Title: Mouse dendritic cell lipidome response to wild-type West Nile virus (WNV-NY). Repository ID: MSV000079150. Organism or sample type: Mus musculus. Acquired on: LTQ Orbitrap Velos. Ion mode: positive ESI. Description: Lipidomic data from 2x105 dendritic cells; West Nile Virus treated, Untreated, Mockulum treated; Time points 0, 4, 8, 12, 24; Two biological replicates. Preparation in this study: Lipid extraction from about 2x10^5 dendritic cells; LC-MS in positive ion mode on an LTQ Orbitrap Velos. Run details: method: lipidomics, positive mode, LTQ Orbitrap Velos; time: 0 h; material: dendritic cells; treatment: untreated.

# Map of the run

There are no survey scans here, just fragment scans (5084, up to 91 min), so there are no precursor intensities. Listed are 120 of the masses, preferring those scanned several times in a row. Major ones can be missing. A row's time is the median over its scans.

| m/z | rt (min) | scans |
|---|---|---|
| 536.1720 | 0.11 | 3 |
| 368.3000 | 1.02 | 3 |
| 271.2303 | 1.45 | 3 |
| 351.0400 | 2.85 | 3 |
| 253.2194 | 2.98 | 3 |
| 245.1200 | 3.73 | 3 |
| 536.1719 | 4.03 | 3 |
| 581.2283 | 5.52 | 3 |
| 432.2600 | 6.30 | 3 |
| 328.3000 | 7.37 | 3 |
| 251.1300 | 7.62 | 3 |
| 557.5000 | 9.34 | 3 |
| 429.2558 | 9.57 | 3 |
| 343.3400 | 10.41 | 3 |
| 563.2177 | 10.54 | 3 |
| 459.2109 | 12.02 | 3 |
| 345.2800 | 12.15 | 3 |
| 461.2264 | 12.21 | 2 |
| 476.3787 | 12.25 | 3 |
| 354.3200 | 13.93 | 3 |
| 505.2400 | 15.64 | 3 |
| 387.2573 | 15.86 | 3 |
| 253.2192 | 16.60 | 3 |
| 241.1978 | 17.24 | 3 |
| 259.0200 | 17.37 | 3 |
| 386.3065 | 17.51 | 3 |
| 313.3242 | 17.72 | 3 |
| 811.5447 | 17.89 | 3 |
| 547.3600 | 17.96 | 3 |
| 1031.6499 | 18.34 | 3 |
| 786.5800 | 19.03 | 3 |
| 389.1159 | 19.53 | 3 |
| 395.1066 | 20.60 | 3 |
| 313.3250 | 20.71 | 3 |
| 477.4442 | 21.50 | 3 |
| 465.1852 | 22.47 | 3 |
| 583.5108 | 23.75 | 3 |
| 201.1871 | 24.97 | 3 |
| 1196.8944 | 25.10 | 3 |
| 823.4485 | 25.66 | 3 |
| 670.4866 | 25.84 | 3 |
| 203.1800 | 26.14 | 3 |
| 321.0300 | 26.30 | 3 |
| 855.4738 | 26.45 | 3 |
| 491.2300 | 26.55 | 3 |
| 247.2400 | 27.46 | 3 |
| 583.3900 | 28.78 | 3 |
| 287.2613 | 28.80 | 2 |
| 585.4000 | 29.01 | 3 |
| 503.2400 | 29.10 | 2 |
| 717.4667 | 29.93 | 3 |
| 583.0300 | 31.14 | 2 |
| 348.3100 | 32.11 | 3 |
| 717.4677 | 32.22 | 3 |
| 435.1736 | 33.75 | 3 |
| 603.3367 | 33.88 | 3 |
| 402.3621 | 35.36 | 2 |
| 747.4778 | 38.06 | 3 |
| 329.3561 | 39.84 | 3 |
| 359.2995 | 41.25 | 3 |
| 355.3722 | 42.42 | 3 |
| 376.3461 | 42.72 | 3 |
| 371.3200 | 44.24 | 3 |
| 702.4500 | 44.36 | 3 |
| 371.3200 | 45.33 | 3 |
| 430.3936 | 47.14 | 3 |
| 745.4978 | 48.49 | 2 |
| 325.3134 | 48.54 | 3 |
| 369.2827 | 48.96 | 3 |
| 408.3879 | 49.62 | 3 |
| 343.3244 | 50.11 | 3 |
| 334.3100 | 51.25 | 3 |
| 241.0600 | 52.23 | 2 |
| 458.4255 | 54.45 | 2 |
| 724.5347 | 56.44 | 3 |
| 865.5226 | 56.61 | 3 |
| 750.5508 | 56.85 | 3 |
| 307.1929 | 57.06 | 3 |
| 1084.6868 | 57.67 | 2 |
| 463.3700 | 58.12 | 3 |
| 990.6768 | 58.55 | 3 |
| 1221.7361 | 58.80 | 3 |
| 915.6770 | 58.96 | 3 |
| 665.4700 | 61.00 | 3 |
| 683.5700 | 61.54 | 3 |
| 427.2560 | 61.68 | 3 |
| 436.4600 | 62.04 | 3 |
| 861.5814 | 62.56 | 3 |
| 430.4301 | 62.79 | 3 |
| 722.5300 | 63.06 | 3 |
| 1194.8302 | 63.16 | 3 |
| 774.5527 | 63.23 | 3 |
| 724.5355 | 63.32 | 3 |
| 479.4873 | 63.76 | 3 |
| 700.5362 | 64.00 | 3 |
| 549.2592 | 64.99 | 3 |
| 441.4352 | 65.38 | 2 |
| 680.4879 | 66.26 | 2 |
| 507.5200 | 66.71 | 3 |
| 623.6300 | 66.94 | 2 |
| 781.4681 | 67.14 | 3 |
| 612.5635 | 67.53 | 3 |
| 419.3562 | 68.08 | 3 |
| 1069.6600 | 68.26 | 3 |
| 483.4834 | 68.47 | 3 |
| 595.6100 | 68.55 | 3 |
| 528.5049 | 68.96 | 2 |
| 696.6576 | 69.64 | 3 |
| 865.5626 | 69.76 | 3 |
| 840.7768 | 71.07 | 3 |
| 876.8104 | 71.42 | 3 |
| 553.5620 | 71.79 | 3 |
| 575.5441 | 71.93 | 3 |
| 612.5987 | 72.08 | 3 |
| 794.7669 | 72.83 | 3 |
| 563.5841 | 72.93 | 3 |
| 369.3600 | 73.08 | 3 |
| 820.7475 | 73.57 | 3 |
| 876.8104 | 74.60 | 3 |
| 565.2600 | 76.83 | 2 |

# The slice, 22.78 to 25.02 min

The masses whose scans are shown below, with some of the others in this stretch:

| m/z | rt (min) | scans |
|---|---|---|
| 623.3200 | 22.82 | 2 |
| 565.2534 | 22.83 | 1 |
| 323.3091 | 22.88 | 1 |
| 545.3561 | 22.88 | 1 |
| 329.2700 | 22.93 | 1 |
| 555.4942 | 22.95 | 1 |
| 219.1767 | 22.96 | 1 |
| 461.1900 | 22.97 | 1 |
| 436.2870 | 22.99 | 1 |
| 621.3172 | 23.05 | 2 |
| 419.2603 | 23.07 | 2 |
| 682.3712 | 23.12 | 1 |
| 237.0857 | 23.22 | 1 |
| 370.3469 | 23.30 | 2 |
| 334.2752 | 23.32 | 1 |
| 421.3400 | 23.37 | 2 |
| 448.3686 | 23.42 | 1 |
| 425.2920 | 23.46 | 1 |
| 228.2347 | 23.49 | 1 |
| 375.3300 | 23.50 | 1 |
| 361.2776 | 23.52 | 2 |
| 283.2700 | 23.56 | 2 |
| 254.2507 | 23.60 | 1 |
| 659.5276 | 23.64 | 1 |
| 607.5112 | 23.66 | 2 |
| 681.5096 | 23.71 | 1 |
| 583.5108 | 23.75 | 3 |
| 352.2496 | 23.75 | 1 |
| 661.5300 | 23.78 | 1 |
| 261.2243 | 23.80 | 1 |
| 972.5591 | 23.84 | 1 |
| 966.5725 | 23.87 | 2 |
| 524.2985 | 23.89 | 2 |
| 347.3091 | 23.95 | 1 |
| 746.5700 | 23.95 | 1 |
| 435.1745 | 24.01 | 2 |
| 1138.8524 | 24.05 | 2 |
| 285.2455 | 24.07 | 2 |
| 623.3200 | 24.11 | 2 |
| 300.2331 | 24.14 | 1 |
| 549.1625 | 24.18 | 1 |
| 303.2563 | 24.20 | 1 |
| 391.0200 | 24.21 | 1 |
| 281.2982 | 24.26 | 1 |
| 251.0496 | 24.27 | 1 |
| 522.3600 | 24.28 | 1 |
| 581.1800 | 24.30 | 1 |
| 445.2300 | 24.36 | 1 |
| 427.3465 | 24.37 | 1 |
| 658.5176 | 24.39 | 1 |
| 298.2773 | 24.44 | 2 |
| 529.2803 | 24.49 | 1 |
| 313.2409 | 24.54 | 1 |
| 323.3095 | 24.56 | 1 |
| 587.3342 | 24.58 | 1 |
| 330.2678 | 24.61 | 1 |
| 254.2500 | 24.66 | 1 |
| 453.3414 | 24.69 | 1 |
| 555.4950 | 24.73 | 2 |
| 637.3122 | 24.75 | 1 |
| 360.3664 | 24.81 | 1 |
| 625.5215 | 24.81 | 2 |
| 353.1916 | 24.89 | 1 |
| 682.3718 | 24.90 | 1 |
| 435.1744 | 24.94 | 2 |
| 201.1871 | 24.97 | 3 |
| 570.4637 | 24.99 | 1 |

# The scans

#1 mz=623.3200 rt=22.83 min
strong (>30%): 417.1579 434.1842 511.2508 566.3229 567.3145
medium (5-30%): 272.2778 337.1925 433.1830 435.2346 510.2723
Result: Ion formula probably C33H51O7P2+. What was isolated is the M+2 isotope of that ion.

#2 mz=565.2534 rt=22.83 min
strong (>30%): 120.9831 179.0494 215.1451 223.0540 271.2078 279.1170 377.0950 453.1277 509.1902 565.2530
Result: Ion formula probably C29H43O7P2+. (p = 0.58).
Peak formulas, by exact mass: m/z 215.1451 C15H19O+; m/z 271.2078 C19H27O+; m/z 377.0950 C15H23O7P2+; m/z 453.1277 C21H27O7P2+; m/z 509.1902 C25H35O7P2+ (loss of C4H8); m/z 565.2530 precursor

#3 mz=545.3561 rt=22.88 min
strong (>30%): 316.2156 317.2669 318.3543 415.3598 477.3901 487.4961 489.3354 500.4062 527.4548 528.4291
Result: Formula: undetermined. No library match.

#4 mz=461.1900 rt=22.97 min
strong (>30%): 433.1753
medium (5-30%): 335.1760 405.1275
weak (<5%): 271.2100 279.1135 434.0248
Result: Losses from the precursor: C4H8 to 405.1275. Ranked ion formulas (unconfirmed): C22H29N4O5S+, score 0.09. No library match.

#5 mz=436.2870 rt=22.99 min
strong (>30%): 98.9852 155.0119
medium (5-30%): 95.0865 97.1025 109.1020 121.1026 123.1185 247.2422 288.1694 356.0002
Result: Ion formula probably C21H43NO6P+. (p = 0.51).
Peak formulas, by exact mass: m/z 95.0865 C7H11+; m/z 97.1025 C7H13+; m/z 98.9852 H4O4P+; m/z 109.1020 C8H13+; m/z 121.1026 C9H13+; m/z 123.1185 C9H15+; m/z 155.0119 C3H8O5P+; m/z 247.2422 C18H31+

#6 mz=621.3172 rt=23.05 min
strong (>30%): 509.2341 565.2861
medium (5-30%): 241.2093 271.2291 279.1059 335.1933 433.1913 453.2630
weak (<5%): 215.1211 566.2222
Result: Ion C33H51O7P2+, likely [M+H]+ of C33H50O7P2; structure open. (p = 0.89). Likely class: Benzene and substituted derivatives. A better scan would help confirm this.
Ranked candidates for C33H50O7P2 [M+H]+: CC(C)(C)c1ccc(OP2OCC3(CO2)COP(=O)(Oc2ccc(C(C)(C)C)cc2C(C)(C)C)OC3)c(C(C)(C)C)c1: 29%; CC(C)(C)c1ccc(OP2(=O)OCC3(CO2)COP(=O)(c2ccc(C(C)(C)C)cc2C(C)(C)C)OC3)c(C(C)(C)C)c1 (in silico): 3%; something else: 68%
Peak formulas, by exact mass: m/z 271.2291 C16H31O3+; m/z 279.1059 C18H15O3+; m/z 433.1913 C20H35O6P2+; m/z 453.2630 C28H38O3P+; m/z 565.2861 C30H47O6P2+ (loss of C3H4O)

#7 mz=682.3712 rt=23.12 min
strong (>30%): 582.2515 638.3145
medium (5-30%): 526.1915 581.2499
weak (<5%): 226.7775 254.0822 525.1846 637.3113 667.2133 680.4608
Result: Ranked ion formulas (unconfirmed): C31H56NO15+, score 0.25. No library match.

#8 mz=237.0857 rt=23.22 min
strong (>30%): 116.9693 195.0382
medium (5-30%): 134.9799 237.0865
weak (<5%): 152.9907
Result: Reads as calcium adduct ion (CaC8H21O3S+). (p = 0.93)

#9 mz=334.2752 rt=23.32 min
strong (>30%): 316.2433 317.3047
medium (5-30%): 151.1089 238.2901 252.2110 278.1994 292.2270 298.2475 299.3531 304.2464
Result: Ion formula probably C21H36NO2+. A better scan would help confirm this.

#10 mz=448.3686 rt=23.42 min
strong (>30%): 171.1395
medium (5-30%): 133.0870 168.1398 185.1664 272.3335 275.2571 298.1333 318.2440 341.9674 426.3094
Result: Ranked ion formulas (unconfirmed): C24H50NO6+, score 0.17. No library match.

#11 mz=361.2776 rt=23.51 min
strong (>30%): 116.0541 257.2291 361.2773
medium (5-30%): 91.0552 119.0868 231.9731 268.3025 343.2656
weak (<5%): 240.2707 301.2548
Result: Ion C23H37O3+, likely [M+H]+ of C23H36O3; structure open.

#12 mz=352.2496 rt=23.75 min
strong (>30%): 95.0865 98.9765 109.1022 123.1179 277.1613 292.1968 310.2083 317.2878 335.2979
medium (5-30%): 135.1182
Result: Formula: undetermined. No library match.

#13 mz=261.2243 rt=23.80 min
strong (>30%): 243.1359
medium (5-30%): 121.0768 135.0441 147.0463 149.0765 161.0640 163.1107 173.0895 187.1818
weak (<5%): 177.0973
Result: Ion formula probably C18H29O+. A better scan would help confirm this. Much of the strong signal is not assigned to this ion.

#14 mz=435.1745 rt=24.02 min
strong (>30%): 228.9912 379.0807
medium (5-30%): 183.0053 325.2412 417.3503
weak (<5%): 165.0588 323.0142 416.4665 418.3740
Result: Ion formula probably C19H33O7P2+. A better scan would help confirm this.

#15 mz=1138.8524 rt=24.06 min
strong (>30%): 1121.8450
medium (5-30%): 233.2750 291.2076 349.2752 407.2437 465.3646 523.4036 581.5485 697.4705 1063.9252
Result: Ion formula C57H120NO20+; adduct and structure open. A better scan would help confirm this.

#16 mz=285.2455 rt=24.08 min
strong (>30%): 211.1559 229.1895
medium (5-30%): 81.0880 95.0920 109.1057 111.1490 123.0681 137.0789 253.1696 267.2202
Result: Ion formula C17H33O3+; adduct and structure open. A better scan would help confirm this. Much of the strong signal is not assigned to this ion.

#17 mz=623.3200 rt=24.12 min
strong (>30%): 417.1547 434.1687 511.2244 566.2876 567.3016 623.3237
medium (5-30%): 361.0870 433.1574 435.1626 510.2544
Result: Ion C33H51O7P2+, likely [M+H]+ of C33H50O7P2; structure open. What was isolated is the M+2 isotope of that ion. (p = 0.77)

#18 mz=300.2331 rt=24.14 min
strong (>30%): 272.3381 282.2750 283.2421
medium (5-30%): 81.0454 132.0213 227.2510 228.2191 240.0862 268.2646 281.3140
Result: Ion formula C18H31NNaO+; adduct and structure open. Another ion of the same compound would help confirm this. Much of the strong signal is not assigned to this ion.

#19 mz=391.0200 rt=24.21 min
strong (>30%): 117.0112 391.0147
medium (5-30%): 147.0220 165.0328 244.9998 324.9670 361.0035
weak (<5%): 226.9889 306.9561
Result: Ranked ion formulas (unconfirmed): C13H12ClN2O10+, score 0.09. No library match.

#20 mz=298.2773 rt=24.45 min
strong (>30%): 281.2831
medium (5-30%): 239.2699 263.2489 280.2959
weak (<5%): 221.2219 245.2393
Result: Ion formula probably C18H36NO2+. Much of the strong signal is not assigned to this ion.

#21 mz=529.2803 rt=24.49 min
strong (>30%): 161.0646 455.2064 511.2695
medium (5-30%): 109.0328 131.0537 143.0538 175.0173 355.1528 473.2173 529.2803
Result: Losses from the precursor: H2O to 511.2695, C4H8 to 473.2173. Ranked ion formulas (unconfirmed): C26H45N2O5S2+, score 0.09. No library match.

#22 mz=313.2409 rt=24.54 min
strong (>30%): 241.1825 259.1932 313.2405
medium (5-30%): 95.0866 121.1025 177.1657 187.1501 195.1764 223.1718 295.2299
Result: Ion formula probably C18H33O4+. (p = 0.67).
Ranked candidates for C18H32O4 [M+H]+: 1,6-dioxacycloicosane-7,20-dione, O=C1CCCCCCCCCCCCC(=O)OCCCCO1: 23%; something else: 77%
Peak formulas, by exact mass: m/z 95.0866 C7H11+; m/z 121.1025 C9H13+; m/z 177.1657 C13H21+; m/z 195.1764 C13H23O+; m/z 223.1718 C14H23O2+ (loss of C4H10O2); m/z 241.1825 C14H25O3+ (loss of C4H8O); m/z 259.1932 C14H27O4+ (loss of C4H6); m/z 295.2299 C18H31O3+ (loss of H2O); m/z 313.2405 precursor

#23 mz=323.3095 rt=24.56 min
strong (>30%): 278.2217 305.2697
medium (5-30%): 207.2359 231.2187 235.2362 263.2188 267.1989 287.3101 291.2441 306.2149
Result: Ion formula probably C20H39N2O+. A better scan would help confirm this. Much of the strong signal is not assigned to this ion.

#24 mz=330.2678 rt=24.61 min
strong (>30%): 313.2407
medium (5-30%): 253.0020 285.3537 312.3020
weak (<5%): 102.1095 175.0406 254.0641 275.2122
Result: Losses from the precursor: NH3 to 313.2407. Ranked ion formulas (unconfirmed): C18H36NO4+, score 0.42. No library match.

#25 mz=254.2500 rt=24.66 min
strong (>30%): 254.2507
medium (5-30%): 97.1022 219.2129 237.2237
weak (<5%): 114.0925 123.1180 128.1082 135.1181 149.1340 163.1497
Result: Ion C16H32NO+, likely [M+H]+ of C16H31NO; structure open. A better scan would help confirm this. (p = 0.74).
Peak formulas, by exact mass: m/z 97.1022 C7H13+; m/z 114.0925 C6H12NO+; m/z 123.1180 C9H15+; m/z 128.1082 C7H14NO+; m/z 135.1181 C10H15+; m/z 219.2129 C16H27+ (loss of H2O + NH3); m/z 237.2237 C16H29O+ (loss of NH3); m/z 254.2507 precursor

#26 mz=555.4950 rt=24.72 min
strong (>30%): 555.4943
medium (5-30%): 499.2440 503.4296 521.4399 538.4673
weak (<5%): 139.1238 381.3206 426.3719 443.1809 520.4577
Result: Ion formula probably C36H63N2O2+. A better scan would help confirm this.

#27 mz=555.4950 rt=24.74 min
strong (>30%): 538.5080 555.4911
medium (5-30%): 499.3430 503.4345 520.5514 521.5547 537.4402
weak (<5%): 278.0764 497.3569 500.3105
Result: Ion formula probably C36H63N2O2+. A better scan would help confirm this. Much of the strong signal is not assigned to this ion.

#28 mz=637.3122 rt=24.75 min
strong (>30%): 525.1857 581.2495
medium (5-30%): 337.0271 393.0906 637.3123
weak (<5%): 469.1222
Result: Losses from the precursor: C4H8 to 581.2495. Ranked ion formulas (unconfirmed): C29H49O15+, score 0.35. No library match.

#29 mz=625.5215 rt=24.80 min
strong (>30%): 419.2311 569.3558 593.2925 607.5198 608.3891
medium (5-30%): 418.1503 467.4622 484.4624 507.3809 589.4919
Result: Ion formula probably C36H69N2O6+. Another ion of the same compound would help confirm this.

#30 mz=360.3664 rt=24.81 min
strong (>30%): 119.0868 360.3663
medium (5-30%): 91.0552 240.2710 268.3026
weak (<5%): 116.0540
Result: Tentatively (4-ethylphenyl)methyl-dimethyl-tetradecylazanium, CCCCCCCCCCCCCC[N+](C)(C)Cc1ccc(CC)cc1 or a related isomer (C25H46N, [M]+). (p = 0.52). Likely class: Benzene and substituted derivatives.
Ranked candidates for C25H46N [M]+: (4-ethylphenyl)methyl-dimethyl-tetradecylazanium, CCCCCCCCCCCCCC[N+](C)(C)Cc1ccc(CC)cc1: 44%; something else: 56%
Peak formulas, by exact mass: m/z 91.0552 C7H7+; m/z 119.0868 C9H11+; m/z 240.2710 C16H34N+; m/z 268.3026 C18H38N+ (loss of C7H8); m/z 360.3663 precursor

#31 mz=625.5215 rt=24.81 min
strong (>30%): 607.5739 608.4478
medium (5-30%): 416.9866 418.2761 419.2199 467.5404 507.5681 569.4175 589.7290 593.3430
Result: Ion formula probably C36H69N2O6+. Another ion of the same compound would help confirm this. Much of the strong signal is not assigned to this ion.

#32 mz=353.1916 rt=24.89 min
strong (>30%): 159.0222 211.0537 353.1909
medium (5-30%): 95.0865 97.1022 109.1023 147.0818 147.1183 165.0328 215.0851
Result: Ion formula probably C19H30O4P+. (p = 0.52).
Ranked candidates for C19H29O4P [M+H]+: CC(C)(C)c1ccc(OP2OCC3(COC3)CO2)c(C(C)(C)C)c1 (in silico): 17%; something else: 83%
Peak formulas, by exact mass: m/z 95.0865 C7H11+; m/z 97.1022 C7H13+; m/z 109.1023 C8H13+; m/z 147.0818 C10H11O+; m/z 147.1183 C11H15+; m/z 159.0222 C6H8O3P+; m/z 165.0328 C5H10O4P+; m/z 211.0537 C10H12O3P+; m/z 215.0851 C10H16O3P+; m/z 353.1909 precursor

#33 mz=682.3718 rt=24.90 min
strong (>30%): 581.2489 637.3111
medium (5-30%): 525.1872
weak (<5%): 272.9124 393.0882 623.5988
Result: Losses from the precursor: C2H7N to 637.3111. Ranked ion formulas (unconfirmed): C31H56NO15+, score 0.30. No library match.

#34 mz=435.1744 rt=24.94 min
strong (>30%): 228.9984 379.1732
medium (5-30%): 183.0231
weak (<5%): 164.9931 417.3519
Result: Ion C19H33O7P2+, likely [M+H]+ of C19H32O7P2; structure open. A better scan would help confirm this. (p = 0.88).
Ranked candidates for C19H32O7P2 [M+H]+: CC(C)(C)c1ccc(OP2OCC(CO)(COP(O)O)CO2)c(C(C)(C)C)c1 (in silico): 16%; something else: 84%

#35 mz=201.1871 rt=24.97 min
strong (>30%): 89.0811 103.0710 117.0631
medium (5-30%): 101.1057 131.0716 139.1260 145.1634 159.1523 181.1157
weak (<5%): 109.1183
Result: Ion formula probably C12H25O2+. A better scan would help confirm this. Much of the strong signal is not assigned to this ion.

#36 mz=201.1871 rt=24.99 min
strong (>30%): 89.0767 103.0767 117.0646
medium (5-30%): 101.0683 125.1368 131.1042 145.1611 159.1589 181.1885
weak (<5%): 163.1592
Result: Ion C12H25O2+, likely [M+H]+ of C12H24O2; structure open. Much of the strong signal is not assigned to this ion.

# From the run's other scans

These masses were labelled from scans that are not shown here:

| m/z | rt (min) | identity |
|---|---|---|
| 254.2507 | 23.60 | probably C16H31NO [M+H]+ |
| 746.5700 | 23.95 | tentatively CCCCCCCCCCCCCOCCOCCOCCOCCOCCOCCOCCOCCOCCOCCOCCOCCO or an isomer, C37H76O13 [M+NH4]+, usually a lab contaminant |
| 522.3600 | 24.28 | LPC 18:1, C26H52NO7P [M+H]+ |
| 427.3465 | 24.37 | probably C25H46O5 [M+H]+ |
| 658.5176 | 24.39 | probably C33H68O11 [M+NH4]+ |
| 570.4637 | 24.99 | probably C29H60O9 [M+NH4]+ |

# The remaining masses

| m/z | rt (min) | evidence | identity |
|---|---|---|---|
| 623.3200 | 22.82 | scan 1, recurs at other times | perhaps an isotope peak of C33H51O7P2+ (perhaps background, or a peak's tail) |
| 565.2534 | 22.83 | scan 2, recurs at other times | tentatively C29H43O7P2+ (perhaps background, or a peak's tail) |
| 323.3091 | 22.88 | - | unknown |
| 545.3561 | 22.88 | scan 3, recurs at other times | unknown (perhaps background, or a peak's tail) |
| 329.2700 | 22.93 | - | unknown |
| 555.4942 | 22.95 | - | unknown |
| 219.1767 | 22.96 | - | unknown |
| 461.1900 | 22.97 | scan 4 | unknown |
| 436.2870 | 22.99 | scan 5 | tentatively C21H43NO6P+ |
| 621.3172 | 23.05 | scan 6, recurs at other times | probably C33H50O7P2 [M+H]+ (perhaps background, or a peak's tail) |
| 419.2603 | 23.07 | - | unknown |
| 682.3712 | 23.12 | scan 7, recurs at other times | unknown (perhaps background, or a peak's tail) |
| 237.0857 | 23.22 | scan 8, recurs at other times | probably a calcium adduct ion (perhaps background, or a peak's tail) |
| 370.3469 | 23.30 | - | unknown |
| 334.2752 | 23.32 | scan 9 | tentatively C21H36NO2+ |
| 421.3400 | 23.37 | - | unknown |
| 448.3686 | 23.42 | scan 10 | unknown |
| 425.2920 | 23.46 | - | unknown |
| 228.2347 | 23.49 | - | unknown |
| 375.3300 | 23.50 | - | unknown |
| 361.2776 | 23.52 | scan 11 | probably C23H36O3 [M+H]+ |
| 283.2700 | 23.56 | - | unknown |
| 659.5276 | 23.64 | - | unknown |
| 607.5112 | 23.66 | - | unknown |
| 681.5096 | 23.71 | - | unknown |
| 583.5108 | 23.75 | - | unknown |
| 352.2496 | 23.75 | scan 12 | unknown |
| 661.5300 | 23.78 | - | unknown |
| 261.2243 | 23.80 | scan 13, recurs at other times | tentatively C18H29O+ (the spectrum may be mixed) (perhaps background, or a peak's tail) |
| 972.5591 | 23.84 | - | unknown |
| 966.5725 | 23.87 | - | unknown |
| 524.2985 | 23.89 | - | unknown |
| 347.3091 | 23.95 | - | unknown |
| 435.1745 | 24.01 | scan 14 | tentatively C19H33O7P2+ |
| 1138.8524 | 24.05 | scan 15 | probably C57H120NO20+ |
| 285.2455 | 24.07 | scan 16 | probably C17H33O3+ (the spectrum may be mixed) |
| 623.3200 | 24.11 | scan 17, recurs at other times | perhaps an isotope peak of C33H51O7P2+ (perhaps background, or a peak's tail) |
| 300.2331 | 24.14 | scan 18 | probably C18H31NNaO+ (the spectrum may be mixed) |
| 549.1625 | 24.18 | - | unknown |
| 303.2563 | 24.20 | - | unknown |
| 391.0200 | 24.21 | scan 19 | unknown |
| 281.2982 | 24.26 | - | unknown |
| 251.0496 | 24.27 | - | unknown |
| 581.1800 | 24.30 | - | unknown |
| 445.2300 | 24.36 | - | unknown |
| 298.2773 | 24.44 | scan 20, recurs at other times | tentatively C18H36NO2+ (the spectrum may be mixed) (perhaps background, or a peak's tail) |
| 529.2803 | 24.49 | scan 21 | unknown |
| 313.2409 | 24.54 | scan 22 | tentatively C18H33O4+ |
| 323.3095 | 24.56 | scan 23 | tentatively C20H39N2O+ (the spectrum may be mixed) |
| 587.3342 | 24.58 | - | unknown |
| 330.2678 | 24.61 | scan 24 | unknown |
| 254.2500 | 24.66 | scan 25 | probably C16H31NO [M+H]+ |
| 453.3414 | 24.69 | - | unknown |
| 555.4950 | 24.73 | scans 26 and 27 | tentatively C36H63N2O2+ |
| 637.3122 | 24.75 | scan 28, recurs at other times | unknown (perhaps background, or a peak's tail) |
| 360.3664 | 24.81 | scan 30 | tentatively (4-ethylphenyl)methyl-dimethyl-tetradecylazanium or an isomer, C25H46N [M]+, usually a lab contaminant |
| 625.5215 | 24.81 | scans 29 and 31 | tentatively C36H69N2O6+ |
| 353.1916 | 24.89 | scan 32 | tentatively C19H30O4P+ |
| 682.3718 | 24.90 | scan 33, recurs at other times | unknown (perhaps background, or a peak's tail) |
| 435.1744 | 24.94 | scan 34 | probably C19H32O7P2 [M+H]+ |
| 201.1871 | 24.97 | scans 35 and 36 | probably C12H24O2 [M+H]+ (the spectrum may be mixed) |